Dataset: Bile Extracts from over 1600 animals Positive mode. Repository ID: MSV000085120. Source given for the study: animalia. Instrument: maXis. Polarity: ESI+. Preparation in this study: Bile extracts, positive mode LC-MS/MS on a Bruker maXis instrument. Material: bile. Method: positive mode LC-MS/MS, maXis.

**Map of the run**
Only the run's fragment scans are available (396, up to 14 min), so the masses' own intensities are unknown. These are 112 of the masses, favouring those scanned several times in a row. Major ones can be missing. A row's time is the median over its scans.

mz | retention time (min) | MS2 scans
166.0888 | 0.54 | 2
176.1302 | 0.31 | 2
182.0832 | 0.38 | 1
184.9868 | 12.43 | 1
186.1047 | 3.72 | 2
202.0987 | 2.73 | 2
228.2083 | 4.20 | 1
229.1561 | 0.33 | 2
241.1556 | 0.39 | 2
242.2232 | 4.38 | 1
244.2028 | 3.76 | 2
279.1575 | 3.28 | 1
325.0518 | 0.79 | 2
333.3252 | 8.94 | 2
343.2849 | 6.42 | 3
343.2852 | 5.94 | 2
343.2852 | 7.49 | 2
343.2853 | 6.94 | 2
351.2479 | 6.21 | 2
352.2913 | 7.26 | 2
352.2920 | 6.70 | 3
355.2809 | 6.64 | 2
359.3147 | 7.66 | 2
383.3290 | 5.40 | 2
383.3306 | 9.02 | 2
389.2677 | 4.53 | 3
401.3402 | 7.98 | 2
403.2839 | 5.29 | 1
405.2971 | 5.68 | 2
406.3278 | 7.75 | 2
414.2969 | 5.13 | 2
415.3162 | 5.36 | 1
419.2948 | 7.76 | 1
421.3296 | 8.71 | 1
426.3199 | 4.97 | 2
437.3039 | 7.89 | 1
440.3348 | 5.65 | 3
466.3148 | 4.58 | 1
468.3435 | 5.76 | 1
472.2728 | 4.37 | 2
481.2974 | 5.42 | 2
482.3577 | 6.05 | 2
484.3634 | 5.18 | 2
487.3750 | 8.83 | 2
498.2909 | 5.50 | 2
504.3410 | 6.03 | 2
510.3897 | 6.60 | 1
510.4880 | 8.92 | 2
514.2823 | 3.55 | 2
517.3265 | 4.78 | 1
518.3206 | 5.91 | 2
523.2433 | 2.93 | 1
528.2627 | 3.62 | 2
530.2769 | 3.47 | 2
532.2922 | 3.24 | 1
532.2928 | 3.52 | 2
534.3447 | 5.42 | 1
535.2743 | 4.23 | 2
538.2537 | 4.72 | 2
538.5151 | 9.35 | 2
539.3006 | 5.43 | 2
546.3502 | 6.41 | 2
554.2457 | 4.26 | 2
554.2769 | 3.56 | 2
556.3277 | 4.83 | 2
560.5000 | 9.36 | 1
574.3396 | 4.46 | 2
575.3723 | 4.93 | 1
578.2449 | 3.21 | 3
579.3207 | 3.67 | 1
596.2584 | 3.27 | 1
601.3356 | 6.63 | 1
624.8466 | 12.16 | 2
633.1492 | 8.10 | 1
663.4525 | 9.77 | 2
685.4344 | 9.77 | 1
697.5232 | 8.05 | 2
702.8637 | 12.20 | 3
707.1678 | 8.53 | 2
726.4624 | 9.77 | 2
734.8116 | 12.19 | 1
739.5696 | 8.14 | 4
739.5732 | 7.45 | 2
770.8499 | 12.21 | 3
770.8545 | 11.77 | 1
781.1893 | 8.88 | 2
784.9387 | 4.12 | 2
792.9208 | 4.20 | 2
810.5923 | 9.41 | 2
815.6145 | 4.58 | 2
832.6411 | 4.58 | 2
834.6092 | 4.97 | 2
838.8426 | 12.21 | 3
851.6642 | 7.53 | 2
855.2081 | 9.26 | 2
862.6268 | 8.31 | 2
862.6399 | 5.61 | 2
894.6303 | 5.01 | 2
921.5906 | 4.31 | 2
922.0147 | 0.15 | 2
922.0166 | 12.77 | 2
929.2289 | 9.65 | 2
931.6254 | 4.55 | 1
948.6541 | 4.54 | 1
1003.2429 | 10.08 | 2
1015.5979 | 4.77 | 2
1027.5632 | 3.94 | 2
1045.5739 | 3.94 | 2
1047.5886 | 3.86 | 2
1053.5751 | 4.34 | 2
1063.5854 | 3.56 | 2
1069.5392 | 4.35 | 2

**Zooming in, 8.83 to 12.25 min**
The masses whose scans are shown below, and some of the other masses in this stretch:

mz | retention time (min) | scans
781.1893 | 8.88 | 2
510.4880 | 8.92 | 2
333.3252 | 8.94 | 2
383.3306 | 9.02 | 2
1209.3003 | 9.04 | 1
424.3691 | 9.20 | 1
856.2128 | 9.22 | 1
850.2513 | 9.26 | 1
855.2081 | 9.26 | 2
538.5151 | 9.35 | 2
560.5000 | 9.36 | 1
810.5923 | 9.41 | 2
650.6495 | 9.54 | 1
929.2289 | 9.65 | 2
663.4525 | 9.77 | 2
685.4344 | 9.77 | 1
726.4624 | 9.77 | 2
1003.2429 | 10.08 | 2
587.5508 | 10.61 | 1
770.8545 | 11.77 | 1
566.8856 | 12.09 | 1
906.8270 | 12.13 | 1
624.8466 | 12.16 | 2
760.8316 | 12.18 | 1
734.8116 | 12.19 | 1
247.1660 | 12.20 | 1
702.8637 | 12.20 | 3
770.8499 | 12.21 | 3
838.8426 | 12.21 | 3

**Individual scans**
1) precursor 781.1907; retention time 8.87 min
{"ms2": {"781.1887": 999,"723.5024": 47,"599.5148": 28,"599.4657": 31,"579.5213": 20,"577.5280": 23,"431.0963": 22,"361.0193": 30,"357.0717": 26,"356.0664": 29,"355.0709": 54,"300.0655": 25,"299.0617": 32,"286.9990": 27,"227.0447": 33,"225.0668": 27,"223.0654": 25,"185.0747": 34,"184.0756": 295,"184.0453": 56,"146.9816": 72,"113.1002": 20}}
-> Reads as siloxane background ion. A better scan would help confirm this. Confidence 0.93.

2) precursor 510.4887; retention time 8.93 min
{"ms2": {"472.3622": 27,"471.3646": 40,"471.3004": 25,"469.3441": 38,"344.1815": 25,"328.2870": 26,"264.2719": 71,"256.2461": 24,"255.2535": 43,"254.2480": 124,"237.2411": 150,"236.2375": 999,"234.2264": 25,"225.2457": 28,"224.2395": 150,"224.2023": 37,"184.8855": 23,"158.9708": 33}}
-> Likely the lipid Cer 32:1;O2 (C32H63NO3, [M+H]+). Confidence 0.83.
Peak assignments:
- 224.2395 = C15H30N+
- 236.2375 = C16H30N+
- 254.2480 = C16H32NO+

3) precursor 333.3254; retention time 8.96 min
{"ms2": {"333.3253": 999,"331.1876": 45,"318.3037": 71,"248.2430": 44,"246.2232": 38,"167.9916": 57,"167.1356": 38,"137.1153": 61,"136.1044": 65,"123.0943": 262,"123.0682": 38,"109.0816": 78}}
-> Tentative composition C22H41N2+.

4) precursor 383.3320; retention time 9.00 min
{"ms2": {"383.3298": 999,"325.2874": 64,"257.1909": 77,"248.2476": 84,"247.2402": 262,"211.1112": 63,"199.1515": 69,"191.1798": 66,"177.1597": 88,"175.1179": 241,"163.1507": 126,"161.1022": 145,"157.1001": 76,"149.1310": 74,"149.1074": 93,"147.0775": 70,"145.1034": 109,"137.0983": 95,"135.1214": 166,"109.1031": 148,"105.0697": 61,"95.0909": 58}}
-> Tentative composition C27H43O+.

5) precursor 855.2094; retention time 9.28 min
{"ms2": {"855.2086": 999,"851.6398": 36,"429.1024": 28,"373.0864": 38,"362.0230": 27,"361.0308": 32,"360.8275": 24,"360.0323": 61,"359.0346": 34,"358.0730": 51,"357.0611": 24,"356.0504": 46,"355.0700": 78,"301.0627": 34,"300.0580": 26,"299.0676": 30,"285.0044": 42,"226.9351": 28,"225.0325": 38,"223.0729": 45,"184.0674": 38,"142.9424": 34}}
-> Tentative composition C42H40NaO18+. Confidence 0.63.
Peak assignments:
- 223.0729 = C13H12NaO2+
- 299.0676 = C18H12NaO3+
- 855.2086 = C42H40NaO18+ (precursor)

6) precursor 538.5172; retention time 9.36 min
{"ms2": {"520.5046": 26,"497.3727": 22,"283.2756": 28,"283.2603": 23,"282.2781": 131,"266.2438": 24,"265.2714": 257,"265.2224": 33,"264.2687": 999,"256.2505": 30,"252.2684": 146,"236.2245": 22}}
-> Level 3: Cer 18:1;O2/16:0 | C34H67NO3 | [M+H]+. Double-bond positions are not determined.
Peak assignments:
- 252.2684 = C17H34N+
- 264.2687 = C18H34N+
- 282.2781 = C18H36NO+

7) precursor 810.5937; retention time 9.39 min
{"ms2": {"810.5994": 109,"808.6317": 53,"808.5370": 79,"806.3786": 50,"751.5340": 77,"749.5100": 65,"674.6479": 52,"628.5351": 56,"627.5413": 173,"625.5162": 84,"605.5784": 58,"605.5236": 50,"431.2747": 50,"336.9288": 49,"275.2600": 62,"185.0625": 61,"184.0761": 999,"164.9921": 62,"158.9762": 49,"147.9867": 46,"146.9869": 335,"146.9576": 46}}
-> C46H85NO8P+; most likely C46H84NO8P as [M+H]+. No structure assigned. Confidence 0.71. Likely class: Glycerophospholipids.
Peak assignments:
- 184.0761 = C12H10NO+
- 275.2600 = C16H35O3+
- 628.5351 = C40H70NO4+
- 674.6479 = C44H84NO3+
- 751.5340 = C43H76O8P+ loss of C3H9N
- 810.5994 = C46H85NO8P+ (precursor)

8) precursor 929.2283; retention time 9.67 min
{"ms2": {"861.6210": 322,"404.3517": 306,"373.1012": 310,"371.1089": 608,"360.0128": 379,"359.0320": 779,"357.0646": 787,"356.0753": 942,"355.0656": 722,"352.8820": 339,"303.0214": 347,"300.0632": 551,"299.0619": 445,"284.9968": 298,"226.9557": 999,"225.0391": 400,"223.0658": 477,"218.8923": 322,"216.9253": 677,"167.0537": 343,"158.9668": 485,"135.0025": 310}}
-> Reads as siloxane background ion. A better scan would help confirm this. Confidence 0.93.

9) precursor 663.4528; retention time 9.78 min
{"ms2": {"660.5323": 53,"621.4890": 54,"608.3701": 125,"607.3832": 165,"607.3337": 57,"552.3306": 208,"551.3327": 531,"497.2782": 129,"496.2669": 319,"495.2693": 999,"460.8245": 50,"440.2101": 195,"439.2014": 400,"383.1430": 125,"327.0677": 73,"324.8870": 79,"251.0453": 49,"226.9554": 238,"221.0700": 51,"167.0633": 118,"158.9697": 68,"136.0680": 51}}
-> Likely Tris(2,4-di-tert-butylphenyl)phosphate, CC(C)(C)c1ccc(OP(=O)(Oc2ccc(C(C)(C)C)cc2C(C)(C)C)Oc2ccc(C(C)(C)C)cc2C(C)(C)C)c(C(C)(C)C)c1 (C42H63O4P, [M+H]+). Confidence 0.81. Likely class: Organic phosphoric acids and derivatives.
Peak assignments:
- 383.1430 = C22H24O4P+
- 439.2014 = C26H32O4P+
- 440.2101 = C26H33O4P+•
- 495.2693 = C30H40O4P+
- 551.3327 = C34H48O4P+
Candidates for C42H63O4P [M+H]+, with the chance of each:
- Tris(2,4-di-tert-butylphenyl)phosphate, CC(C)(C)c1ccc(OP(=O)(Oc2ccc(C(C)(C)C)cc2C(C)(C)C)Oc2ccc(C(C)(C)C)cc2C(C)(C)C)c(C(C)(C)C)c1 0.81
- not listed 0.19

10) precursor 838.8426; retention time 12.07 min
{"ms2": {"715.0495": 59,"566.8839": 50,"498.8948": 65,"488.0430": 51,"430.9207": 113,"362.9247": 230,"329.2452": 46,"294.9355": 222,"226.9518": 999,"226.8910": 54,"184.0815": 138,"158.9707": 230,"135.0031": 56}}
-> Reads as salt cluster ion. Confidence 0.89.

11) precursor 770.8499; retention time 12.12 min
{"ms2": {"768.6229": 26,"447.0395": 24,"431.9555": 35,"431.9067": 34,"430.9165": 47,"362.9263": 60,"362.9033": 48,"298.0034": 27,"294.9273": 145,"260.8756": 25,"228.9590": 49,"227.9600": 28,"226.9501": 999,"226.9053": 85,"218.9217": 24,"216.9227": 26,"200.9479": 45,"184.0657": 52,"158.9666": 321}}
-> Reads as salt cluster ion. Confidence 0.90.

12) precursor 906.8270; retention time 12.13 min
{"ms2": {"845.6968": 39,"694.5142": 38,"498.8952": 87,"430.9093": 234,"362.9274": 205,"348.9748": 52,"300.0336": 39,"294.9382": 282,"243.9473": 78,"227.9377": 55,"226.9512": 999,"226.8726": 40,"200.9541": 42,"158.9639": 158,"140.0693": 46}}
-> Reads as salt cluster ion. A better scan would help confirm this. Confidence 0.86.

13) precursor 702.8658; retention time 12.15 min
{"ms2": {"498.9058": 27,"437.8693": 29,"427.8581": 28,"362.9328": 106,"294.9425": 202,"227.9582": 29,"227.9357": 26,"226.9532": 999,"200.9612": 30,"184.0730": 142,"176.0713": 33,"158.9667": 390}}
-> Reads as salt cluster ion. Confidence 0.64.

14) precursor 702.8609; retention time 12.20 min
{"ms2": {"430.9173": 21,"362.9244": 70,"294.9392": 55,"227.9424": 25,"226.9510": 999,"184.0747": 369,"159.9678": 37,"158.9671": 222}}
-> Reads as salt cluster ion. A better scan would help confirm this. Confidence 0.67.

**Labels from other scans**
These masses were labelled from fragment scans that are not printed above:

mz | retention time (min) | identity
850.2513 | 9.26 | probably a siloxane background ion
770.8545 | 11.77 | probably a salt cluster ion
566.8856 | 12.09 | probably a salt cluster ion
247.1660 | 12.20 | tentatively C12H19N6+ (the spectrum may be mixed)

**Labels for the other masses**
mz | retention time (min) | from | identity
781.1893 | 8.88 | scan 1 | probably a siloxane background ion
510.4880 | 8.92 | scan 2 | likely Cer 32:1;O2, C32H63NO3 [M+H]+
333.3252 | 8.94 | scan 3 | tentatively C22H41N2+
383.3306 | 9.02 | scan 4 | tentatively C27H43O+
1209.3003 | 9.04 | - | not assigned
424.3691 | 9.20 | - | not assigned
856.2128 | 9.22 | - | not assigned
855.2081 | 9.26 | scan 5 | tentatively C42H40NaO18+
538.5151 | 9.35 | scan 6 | Cer 18:1;O2/16:0, C34H67NO3 [M+H]+
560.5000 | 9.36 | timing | probably [M+Na]+ of the molecule that gives 538.5151 (Cer 18:1;O2/16:0)
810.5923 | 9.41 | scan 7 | probably C46H84NO8P [M+H]+
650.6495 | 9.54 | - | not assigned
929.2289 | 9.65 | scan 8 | probably a siloxane background ion
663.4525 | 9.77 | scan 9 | likely Tris(2,4-di-tert-butylphenyl)phosphate, C42H63O4P [M+H]+, usually a lab contaminant
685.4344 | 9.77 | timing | probably [M+Na]+ of the molecule that gives 663.4525 (likely Tris(2,4-di-tert-butylphenyl)phosphate), usually a lab contaminant
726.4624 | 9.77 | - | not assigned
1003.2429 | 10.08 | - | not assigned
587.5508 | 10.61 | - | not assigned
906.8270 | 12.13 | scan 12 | probably a salt cluster ion
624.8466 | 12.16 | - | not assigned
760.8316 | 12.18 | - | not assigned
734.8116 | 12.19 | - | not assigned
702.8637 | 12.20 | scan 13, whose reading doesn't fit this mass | not assigned
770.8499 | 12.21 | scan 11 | probably a salt cluster ion
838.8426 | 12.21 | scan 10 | probably a salt cluster ion

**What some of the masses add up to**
- At 9.35 min, 2 masses probably come from one molecule, Cer 18:1;O2/16:0 (C34H67NO3): 538.5151 [M+H]+ and 560.5000 [M+Na]+.
- At 9.77 min, 2 masses probably come from one molecule, likely Tris(2,4-di-tert-butylphenyl)phosphate (C42H63O4P), usually a lab contaminant: 663.4525 [M+H]+ and 685.4344 [M+Na]+.